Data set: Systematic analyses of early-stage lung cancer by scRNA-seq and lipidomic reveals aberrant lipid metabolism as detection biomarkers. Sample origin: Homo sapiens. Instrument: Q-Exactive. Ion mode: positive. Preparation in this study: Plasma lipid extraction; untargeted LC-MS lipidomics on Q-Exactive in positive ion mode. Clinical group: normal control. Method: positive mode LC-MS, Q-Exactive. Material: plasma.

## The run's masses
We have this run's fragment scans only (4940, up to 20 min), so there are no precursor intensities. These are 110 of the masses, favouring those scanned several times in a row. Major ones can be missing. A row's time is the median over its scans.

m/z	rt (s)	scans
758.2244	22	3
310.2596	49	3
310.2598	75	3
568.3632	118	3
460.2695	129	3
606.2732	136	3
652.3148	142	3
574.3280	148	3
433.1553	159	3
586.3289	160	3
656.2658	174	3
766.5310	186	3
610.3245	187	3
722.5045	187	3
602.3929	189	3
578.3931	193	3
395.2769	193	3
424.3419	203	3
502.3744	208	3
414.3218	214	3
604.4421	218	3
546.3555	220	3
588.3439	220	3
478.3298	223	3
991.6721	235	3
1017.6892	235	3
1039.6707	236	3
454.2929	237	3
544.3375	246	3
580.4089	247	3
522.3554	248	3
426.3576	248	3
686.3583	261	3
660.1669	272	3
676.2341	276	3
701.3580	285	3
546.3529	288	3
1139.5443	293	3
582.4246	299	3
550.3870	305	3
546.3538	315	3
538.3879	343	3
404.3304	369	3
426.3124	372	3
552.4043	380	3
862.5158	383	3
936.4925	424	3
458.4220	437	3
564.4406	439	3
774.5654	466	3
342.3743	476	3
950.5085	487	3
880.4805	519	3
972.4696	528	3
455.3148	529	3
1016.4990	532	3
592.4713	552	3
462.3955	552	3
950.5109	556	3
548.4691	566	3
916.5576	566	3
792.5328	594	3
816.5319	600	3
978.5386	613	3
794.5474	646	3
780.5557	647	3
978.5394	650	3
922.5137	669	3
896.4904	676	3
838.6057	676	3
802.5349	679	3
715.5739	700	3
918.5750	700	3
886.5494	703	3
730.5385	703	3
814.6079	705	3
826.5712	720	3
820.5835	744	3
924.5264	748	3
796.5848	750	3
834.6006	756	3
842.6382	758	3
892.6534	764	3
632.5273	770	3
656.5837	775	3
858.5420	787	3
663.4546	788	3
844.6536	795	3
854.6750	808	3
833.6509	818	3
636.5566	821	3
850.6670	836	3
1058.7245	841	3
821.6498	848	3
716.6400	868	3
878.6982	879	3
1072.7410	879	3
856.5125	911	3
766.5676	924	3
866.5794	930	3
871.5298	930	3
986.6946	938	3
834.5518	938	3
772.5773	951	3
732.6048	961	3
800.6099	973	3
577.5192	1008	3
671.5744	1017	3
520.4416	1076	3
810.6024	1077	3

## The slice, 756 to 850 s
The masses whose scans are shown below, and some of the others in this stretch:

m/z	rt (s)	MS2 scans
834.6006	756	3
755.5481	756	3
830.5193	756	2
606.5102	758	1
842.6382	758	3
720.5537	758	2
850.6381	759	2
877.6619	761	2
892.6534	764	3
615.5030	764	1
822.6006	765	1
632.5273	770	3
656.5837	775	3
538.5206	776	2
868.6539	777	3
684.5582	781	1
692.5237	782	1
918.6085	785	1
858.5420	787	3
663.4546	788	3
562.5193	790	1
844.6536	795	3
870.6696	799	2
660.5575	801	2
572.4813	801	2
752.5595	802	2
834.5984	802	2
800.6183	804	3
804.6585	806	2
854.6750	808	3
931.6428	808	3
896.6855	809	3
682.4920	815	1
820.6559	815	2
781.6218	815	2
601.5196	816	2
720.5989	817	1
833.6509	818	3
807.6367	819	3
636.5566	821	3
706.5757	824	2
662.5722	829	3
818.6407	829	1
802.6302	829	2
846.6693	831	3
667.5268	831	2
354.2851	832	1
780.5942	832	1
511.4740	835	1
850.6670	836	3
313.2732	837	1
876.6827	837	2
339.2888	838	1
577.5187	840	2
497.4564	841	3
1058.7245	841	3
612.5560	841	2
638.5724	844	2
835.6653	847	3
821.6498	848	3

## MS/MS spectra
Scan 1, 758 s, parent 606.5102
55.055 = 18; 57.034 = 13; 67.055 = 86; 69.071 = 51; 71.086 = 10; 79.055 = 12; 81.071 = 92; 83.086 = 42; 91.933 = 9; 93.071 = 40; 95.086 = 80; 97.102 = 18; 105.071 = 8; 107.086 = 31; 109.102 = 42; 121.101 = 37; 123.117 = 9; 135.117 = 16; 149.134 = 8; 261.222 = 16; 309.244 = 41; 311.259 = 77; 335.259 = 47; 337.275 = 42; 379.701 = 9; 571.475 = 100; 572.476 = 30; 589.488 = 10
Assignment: Composition C37H68NO5+; not identified further. Confidence 1.00. Likely class: Glycerolipids.
Assigned peaks: 55.055 C4H7+; 57.034 C3H5O+; 67.055 C5H7+; 69.071 C5H9+; 71.086 C5H11+; 79.055 C6H7+; 81.071 C6H9+; 83.086 C6H11+; 93.071 C7H9+; 95.086 C7H11+; 97.102 C7H13+; 105.071 C8H9+; 107.086 C8H11+; 109.102 C8H13+; 121.101 C9H13+; 123.117 C9H15+; 135.117 C10H15+; 149.134 C11H17+; 261.222 C18H29O+; 309.244 C19H33O3+; 311.259 C19H35O3+; 335.259 C21H35O3+; 337.275 C21H37O3+; 571.475 C37H63O4+ loss of H2O + NH3; 572.476 C36H62NO4+; 589.488 C37H65O5+ loss of NH3

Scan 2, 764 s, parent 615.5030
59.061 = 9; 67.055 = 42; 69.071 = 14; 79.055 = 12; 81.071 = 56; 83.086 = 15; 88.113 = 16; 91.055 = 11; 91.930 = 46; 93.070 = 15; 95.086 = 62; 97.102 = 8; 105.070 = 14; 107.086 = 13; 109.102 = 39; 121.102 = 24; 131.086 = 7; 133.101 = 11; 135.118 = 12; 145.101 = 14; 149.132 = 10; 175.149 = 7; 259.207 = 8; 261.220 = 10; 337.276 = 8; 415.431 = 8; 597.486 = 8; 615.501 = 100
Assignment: Ion C39H67O5+, likely [M+H]+ of C39H66O5; structure open. Confidence 0.91. Likely class: Glycerolipids.
Assigned peaks: 67.055 C5H7+; 69.071 C5H9+; 79.055 C6H7+; 81.071 C6H9+; 83.086 C6H11+; 91.055 C7H7+; 93.070 C7H9+; 95.086 C7H11+; 97.102 C7H13+; 105.070 C8H9+; 107.086 C8H11+; 109.102 C8H13+; 121.102 C9H13+; 131.086 C10H11+; 133.101 C10H13+; 135.118 C10H15+; 145.101 C11H13+; 149.132 C11H17+; 175.149 C13H19+; 259.207 C18H27O+; 337.276 C21H37O3+; 415.431 C30H55+; 615.501 C39H67O5+ (precursor)

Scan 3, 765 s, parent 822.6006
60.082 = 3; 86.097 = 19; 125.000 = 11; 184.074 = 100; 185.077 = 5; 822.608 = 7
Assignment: Composition C45H86NNaO8P+; not identified further. Confidence 0.97. Likely class: Glycerophospholipids. This ion alone may not settle the call.
Assigned peaks: 86.097 C5H12N+; 822.608 C45H86NNaO8P+ (precursor)

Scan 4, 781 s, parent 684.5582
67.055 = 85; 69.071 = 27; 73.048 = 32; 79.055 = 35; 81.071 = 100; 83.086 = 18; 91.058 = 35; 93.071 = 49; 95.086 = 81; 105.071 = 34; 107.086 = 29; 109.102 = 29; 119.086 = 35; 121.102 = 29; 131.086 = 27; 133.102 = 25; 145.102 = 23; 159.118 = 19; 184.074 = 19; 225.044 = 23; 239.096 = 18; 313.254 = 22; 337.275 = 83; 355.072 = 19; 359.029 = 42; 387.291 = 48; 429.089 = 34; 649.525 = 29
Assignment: Composition C43H74NO5+; not identified further. Confidence 0.99. Likely class: Glycerolipids.
Assigned peaks: 67.055 C5H7+; 69.071 C5H9+; 79.055 C6H7+; 81.071 C6H9+; 83.086 C6H11+; 93.071 C7H9+; 95.086 C7H11+; 105.071 C8H9+; 107.086 C8H11+; 109.102 C8H13+; 119.086 C9H11+; 121.102 C9H13+; 131.086 C10H11+; 133.102 C10H13+; 145.102 C11H13+; 159.118 C12H15+; 313.254 C22H33O+; 337.275 C21H37O3+; 387.291 C25H39O3+; 649.525 C43H69O4+ loss of H2O + NH3

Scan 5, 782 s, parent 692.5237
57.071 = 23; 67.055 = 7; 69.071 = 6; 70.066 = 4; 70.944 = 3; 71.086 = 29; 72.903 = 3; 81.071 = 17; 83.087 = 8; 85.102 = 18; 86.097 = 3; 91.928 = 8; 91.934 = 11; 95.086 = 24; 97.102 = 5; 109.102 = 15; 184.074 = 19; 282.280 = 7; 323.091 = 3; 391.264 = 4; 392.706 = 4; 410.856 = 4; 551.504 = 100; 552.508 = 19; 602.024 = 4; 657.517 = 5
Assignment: Composition C37H75NO8P+; not identified further. Confidence 1.00. Likely class: Glycerophospholipids.
Assigned peaks: 57.071 C4H9+; 67.055 C5H7+; 69.071 C5H9+; 70.066 C4H8N+; 71.086 C5H11+; 81.071 C6H9+; 83.087 C6H11+; 85.102 C6H13+; 95.086 C7H11+; 97.102 C7H13+; 109.102 C8H13+; 282.280 C18H36NO+; 551.504 C35H67O4+ loss of C2H8NO4P

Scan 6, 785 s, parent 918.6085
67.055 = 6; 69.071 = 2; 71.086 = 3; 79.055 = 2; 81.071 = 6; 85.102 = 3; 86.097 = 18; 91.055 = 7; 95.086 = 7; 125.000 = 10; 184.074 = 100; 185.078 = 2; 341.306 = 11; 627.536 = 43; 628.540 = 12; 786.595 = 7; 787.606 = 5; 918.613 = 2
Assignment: Small ions: 95.086 C7H11+, 91.055 C7H7+, 86.097 C5H12N+, 81.071 C6H9+, 67.055 C5H7+.

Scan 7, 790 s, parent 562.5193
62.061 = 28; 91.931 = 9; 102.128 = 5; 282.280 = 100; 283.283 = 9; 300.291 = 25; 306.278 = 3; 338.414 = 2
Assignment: Ion C36H68NO3+, likely [M+H]+ of C36H67NO3; structure open. Confidence 0.78. Likely class: Fatty Acyls.
Assigned peaks: 62.061 C2H8NO+; 102.128 C6H16N+; 282.280 C18H36NO+; 300.291 C18H38NO2+
Structure candidates for C36H67NO3 [M+H]+, most likely first: N-hexadecanoyl-N-(2-hydroxyethyl)octadeca-9,12-dienamide, CCCCCC=CCC=CCCCCCCCC(=O)N(CCO)C(=O)CCCCCCCCCCCCCCC (0.21); 2-(hexadecanoylamino)ethyl (9Z,12Z)-octadeca-9,12-dienoate, CCCCCC=CCC=CCCCCCCCC(=O)OCCNC(=O)CCCCCCCCCCCCCCC (0.16); other (0.63)

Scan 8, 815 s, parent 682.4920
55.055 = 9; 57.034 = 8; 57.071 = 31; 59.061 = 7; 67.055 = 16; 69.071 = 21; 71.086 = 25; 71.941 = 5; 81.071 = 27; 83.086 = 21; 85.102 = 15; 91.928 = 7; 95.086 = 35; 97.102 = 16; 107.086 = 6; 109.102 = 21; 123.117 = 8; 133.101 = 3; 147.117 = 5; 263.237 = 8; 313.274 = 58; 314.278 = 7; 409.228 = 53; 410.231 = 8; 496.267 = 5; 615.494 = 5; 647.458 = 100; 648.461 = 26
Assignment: Neutral losses: H2O + NH3 to 647.458. Small ions: 123.117 C9H15+, 109.102 C8H13+, 97.102 C7H13+, 95.086 C7H11+, 85.102 C6H13+, 83.086 C6H11+, 81.071 C6H9+, 71.086 C5H11+, 69.071 C5H9+, 67.055 C5H7+, 59.061 C2H7N2+, 57.071 C4H9+, 57.034 C3H5O+, 55.055 C4H7+. Candidate ion formulas, none certain: C38H68NO9+ 0.18.

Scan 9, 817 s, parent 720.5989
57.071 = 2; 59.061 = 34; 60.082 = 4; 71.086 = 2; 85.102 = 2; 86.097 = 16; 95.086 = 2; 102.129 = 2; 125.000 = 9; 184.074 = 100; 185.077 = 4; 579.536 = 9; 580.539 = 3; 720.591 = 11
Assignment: Ion C40H83NO7P+, likely [M+H]+ of C40H82NO7P; structure open. Confidence 0.96. Likely class: Glycerophospholipids.
Assigned peaks: 86.097 C5H12N+; 125.000 C2H6O4P+; 579.536 C37H71O4+; 720.591 C40H83NO7P+ (precursor)

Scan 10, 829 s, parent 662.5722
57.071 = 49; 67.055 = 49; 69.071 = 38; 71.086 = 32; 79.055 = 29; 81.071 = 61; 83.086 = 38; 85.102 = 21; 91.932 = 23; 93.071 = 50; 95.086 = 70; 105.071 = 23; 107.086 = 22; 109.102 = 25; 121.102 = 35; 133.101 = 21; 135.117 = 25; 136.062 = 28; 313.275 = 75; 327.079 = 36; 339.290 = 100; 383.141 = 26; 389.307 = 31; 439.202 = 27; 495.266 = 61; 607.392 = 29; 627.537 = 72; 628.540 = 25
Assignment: Composition C41H76NO5+; not identified further. Confidence 0.99. Likely class: Glycerolipids.
Assigned peaks: 57.071 C4H9+; 67.055 C5H7+; 69.071 C5H9+; 71.086 C5H11+; 79.055 C6H7+; 81.071 C6H9+; 83.086 C6H11+; 85.102 C6H13+; 93.071 C7H9+; 95.086 C7H11+; 105.071 C8H9+; 107.086 C8H11+; 109.102 C8H13+; 121.102 C9H13+; 133.101 C10H13+; 135.117 C10H15+; 313.275 C19H37O3+; 339.290 C21H39O3+; 389.307 C25H41O3+; 627.537 C41H71O4+ loss of H2O + NH3

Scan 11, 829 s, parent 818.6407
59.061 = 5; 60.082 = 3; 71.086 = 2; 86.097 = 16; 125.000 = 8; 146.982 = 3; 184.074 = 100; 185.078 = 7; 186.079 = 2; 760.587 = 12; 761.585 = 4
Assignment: Composition C47H90NNaO6P+; not identified further. This ion alone may not settle the call. Confidence 0.98.
Assigned peaks: 86.097 C5H12N+; 761.585 C44H83NaO6P+ loss of C3H7N

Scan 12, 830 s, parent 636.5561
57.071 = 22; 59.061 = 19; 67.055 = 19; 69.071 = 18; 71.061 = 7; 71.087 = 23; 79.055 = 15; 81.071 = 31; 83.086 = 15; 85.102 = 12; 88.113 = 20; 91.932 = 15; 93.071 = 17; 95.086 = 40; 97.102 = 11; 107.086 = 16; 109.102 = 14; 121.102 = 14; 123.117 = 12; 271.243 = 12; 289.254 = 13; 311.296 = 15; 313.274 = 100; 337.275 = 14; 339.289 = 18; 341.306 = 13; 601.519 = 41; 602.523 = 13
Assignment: Ion C39H74NO5+, likely [M+NH4]+ of C39H70O5; structure open. Confidence 0.96. Likely class: Glycerolipids.
Assigned peaks: 57.071 C4H9+; 67.055 C5H7+; 69.071 C5H9+; 71.087 C5H11+; 79.055 C6H7+; 81.071 C6H9+; 83.086 C6H11+; 85.102 C6H13+; 93.071 C7H9+; 95.086 C7H11+; 97.102 C7H13+; 107.086 C8H11+; 109.102 C8H13+; 121.102 C9H13+; 123.117 C9H15+; 271.243 C20H31+; 289.254 C20H33O+; 311.296 C20H39O2+; 313.274 C19H37O3+; 337.275 C21H37O3+; 339.289 C21H39O3+; 341.306 C21H41O3+; 601.519 C39H69O4+ loss of H2O + NH3

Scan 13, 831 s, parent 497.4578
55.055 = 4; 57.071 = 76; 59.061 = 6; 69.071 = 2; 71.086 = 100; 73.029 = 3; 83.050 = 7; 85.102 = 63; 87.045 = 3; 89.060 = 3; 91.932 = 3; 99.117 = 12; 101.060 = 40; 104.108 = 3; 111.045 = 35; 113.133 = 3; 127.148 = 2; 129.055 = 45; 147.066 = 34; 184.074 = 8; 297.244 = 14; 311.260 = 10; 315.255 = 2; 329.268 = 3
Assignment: Composition C31H61O4+; not identified further. Confidence 0.99. Likely class: Fatty Acyls.
Assigned peaks: 57.071 C4H9+; 71.086 C5H11+; 83.050 C5H7O+; 85.102 C6H13+; 99.117 C7H15+; 101.060 C5H9O2+; 111.045 C6H7O2+; 129.055 C6H9O3+; 147.066 C6H11O4+; 297.244 C18H33O3+; 311.260 C19H35O3+ loss of C12H26O

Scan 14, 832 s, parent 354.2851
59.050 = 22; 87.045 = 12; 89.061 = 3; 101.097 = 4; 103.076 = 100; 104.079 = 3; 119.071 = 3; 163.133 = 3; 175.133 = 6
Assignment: Ion C17H40NO6+, likely [M+NH4]+ of C17H36O6; structure open. Confidence 0.95. Likely class: Organooxygen compounds.
Assigned peaks: 59.050 C3H7O+; 87.045 C4H7O2+; 103.076 C5H11O2+; 175.133 C9H19O3+
Structure candidates for C17H36O6 [M+NH4]+, most likely first: CCCCOCCOCCOCOCCOCCOCCCC (0.42); other (0.58)

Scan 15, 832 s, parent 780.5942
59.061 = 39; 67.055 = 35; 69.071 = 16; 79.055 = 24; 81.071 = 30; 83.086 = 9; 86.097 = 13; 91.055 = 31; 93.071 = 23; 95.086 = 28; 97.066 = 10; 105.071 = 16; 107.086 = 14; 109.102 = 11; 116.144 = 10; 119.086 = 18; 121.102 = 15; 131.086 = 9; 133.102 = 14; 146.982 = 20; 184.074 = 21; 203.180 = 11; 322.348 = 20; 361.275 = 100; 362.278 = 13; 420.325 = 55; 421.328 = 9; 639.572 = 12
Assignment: Composition C45H83NO7P+; not identified further. Confidence 0.99. Likely class: Glycerophospholipids.
Assigned peaks: 67.055 C5H7+; 69.071 C5H9+; 79.055 C6H7+; 81.071 C6H9+; 83.086 C6H11+; 86.097 C5H12N+; 91.055 C7H7+; 93.071 C7H9+; 95.086 C7H11+; 97.066 C6H9O+; 105.071 C8H9+; 107.086 C8H11+; 109.102 C8H13+; 116.144 C7H18N+; 119.086 C9H11+; 121.102 C9H13+; 131.086 C10H11+; 133.102 C10H13+; 203.180 C15H23+; 322.348 C22H44N+; 361.275 C23H37O3+; 420.325 C22H47NO4P+; 639.572 C43H75O3+ loss of C2H8NO4P

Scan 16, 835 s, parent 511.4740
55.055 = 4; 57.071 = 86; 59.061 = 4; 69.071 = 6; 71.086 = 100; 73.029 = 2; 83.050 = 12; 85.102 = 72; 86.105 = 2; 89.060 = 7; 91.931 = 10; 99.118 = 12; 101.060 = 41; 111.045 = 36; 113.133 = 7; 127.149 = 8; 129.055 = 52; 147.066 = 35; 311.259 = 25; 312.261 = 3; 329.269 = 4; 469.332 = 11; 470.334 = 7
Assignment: Composition C32H63O4+; not identified further. Confidence 0.99. Likely class: Fatty Acyls.
Assigned peaks: 57.071 C4H9+; 69.071 C5H9+; 71.086 C5H11+; 83.050 C5H7O+; 85.102 C6H13+; 99.118 C7H15+; 101.060 C5H9O2+; 111.045 C6H7O2+; 113.133 C8H17+; 127.149 C9H19+; 129.055 C6H9O3+; 147.066 C6H11O4+; 311.259 C19H35O3+

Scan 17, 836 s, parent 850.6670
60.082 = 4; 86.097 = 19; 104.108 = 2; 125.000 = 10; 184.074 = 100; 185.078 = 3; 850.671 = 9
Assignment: [M+H]+ of PC O-42:5, C50H92NO7P (rule-based lipid annotation). Sum composition; the individual chains are not resolved.
Assigned peaks: 86.097 C5H12N+; 125.000 C2H6O4P+; 850.671 C50H93NO7P+ (precursor)

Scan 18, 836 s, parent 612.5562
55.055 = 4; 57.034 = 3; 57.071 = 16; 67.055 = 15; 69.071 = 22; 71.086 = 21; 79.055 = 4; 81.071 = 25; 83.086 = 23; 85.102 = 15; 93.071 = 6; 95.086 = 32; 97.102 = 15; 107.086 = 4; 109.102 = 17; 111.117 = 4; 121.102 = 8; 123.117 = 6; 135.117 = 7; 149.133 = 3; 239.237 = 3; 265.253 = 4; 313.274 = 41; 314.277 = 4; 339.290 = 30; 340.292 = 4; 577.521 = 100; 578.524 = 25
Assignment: Level 3: DG 16:0_18:1 | C37H70O5 | [M+NH4]+. Double-bond positions are not determined.
Assigned peaks: 55.055 C4H7+; 57.071 C4H9+; 67.055 C5H7+; 69.071 C5H9+; 71.086 C5H11+; 81.071 C6H9+; 83.086 C6H11+; 85.102 C6H13+; 93.071 C7H9+; 95.086 C7H11+; 97.102 C7H13+; 109.102 C8H13+; 111.117 C8H15+; 121.102 C9H13+; 123.117 C9H15+; 135.117 C10H15+; 265.253 C18H33O+; 313.274 C19H37O3+; 339.290 C21H39O3+; 577.521 C37H69O4+ loss of H2O + NH3

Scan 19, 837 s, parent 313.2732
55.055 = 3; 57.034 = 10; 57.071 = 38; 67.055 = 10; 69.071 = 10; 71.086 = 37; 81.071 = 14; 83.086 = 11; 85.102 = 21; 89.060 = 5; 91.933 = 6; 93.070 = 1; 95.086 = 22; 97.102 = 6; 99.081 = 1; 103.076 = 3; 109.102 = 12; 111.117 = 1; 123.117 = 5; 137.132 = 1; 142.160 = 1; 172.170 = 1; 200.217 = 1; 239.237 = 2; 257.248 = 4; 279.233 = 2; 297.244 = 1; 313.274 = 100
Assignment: Composition C19H37O3+; not identified further. Confidence 1.00. Likely class: Glycerolipids.
Assigned peaks: 55.055 C4H7+; 57.034 C3H5O+; 57.071 C4H9+; 67.055 C5H7+; 69.071 C5H9+; 71.086 C5H11+; 81.071 C6H9+; 83.086 C6H11+; 85.102 C6H13+; 95.086 C7H11+; 97.102 C7H13+; 103.076 C5H11O2+; 109.102 C8H13+; 123.117 C9H15+ loss of C10H22O3; 239.237 C16H31O+ loss of C3H6O2; 257.248 C16H33O2+ loss of C3H4O; 279.233 C18H31O2+; 313.274 C19H37O3+ (precursor)

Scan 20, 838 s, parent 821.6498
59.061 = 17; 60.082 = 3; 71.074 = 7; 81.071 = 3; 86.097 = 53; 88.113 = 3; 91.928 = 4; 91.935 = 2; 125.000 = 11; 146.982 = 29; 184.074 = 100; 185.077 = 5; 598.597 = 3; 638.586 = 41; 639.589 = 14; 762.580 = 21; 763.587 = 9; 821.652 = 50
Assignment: Composition C46H91N2NaO6P+; not identified further. Confidence 0.94. Likely class: Sphingolipids.
Assigned peaks: 59.061 C2H7N2+; 86.097 C5H12N+; 762.580 C43H82NNaO6P+ loss of C3H9N; 821.652 C46H91N2NaO6P+ (precursor)

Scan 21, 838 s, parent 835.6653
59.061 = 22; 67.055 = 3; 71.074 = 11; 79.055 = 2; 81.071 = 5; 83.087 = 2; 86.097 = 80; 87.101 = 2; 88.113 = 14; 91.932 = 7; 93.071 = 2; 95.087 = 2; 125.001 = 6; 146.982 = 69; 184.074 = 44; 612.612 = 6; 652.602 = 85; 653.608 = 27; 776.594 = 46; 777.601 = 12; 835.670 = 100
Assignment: Lipid SM 42:2;O2 (C47H93N2O6P, [M+Na]+); chains and positions are not fixed. Confidence 0.91.
Assigned peaks: 59.061 C2H7N2+; 81.071 C6H9+; 86.097 C5H12N+; 88.113 C5H14N+; 776.594 C44H84NNaO6P+ loss of C3H9N; 835.670 C47H93N2NaO6P+ (precursor)

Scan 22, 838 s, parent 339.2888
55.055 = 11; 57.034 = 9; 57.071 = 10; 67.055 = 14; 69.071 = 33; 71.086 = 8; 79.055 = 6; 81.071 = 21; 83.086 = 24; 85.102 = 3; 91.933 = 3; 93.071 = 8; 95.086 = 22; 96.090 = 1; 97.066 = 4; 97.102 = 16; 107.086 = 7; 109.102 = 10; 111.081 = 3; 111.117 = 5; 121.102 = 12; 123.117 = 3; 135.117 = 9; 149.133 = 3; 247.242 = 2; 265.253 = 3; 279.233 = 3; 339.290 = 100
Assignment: Composition C21H39O3+; not identified further. Confidence 1.00. Likely class: Glycerolipids. May be an in-source fragment.
Assigned peaks: 55.055 C4H7+; 57.034 C3H5O+; 57.071 C4H9+; 67.055 C5H7+; 69.071 C5H9+; 71.086 C5H11+; 79.055 C6H7+; 81.071 C6H9+; 83.086 C6H11+; 85.102 C6H13+; 93.071 C7H9+; 95.086 C7H11+; 97.066 C6H9O+; 97.102 C7H13+; 107.086 C8H11+; 109.102 C8H13+; 111.081 C7H11O+; 111.117 C8H15+; 121.102 C9H13+; 123.117 C9H15+; 135.117 C10H15+; 149.133 C11H17+ loss of C10H22O3; 247.242 C18H31+ loss of C3H8O3; 265.253 C18H33O+ loss of C3H6O2; 279.233 C18H31O2+ loss of C3H8O; 339.290 C21H39O3+ (precursor)

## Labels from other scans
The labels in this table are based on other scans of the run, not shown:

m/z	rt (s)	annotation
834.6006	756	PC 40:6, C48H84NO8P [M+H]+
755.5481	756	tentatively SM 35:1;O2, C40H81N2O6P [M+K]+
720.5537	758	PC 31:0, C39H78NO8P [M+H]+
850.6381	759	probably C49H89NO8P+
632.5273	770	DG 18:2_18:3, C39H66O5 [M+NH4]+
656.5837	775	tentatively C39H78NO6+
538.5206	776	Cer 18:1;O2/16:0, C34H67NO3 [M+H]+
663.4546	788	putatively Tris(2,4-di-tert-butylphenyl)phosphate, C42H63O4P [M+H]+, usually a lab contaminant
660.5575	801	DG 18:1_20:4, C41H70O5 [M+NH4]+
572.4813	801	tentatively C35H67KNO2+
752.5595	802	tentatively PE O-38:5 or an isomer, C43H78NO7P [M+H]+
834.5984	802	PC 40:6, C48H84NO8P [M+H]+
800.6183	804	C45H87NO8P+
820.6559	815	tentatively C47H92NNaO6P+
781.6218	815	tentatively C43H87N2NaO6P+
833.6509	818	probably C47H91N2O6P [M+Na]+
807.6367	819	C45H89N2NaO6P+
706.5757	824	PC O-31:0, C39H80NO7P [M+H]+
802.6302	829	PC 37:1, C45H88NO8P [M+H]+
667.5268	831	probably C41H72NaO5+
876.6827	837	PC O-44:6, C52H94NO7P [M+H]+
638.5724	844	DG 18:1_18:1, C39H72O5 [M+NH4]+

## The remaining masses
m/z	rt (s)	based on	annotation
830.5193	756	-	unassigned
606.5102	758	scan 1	C37H68NO5+
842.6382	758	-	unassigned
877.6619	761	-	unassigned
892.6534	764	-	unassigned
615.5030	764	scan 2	probably C39H66O5 [M+H]+
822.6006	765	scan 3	probably C45H86NNaO8P+
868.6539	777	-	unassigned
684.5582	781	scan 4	C43H74NO5+
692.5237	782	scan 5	C37H75NO8P+
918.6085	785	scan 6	unassigned
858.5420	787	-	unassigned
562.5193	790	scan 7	probably C36H67NO3 [M+H]+
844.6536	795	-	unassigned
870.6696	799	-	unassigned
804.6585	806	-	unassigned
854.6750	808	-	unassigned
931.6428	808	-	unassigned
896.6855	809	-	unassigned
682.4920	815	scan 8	unassigned
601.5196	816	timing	probably [M+H-H2O]+ of the molecule that gives 636.5566 (C39H70O5)
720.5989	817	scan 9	probably C40H82NO7P [M+H]+
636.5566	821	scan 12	probably C39H70O5 [M+NH4]+
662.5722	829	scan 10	C41H76NO5+
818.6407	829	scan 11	probably C47H90NNaO6P+
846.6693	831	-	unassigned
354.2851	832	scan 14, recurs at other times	probably C17H36O6 [M+NH4]+ (perhaps background, or a peak's tail)
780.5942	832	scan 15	C45H83NO7P+
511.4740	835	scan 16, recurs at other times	C32H63O4+ (perhaps background, or a peak's tail)
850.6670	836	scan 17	PC O-42:5, C50H92NO7P [M+H]+
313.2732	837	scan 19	C19H37O3+
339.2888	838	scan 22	C21H39O3+
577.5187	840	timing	probably [M+H-H2O]+ of the molecule that gives 612.5560 (DG 16:0_18:1)
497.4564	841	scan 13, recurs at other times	C31H61O4+ (perhaps background, or a peak's tail)
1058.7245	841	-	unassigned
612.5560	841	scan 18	DG 16:0_18:1, C37H70O5 [M+NH4]+
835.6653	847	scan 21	SM 42:2;O2, C47H93N2O6P [M+Na]+
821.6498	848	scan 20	C46H91N2NaO6P+

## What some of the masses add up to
- At 821 s, 2 masses probably come from one molecule, C39H70O5: 636.5566 [M+NH4]+ and 601.5196 [M+H-H2O]+.
- At 841 s, 2 masses probably come from one molecule, DG 16:0_18:1 (C37H70O5): 612.5560 [M+NH4]+ and 577.5187 [M+H-H2O]+.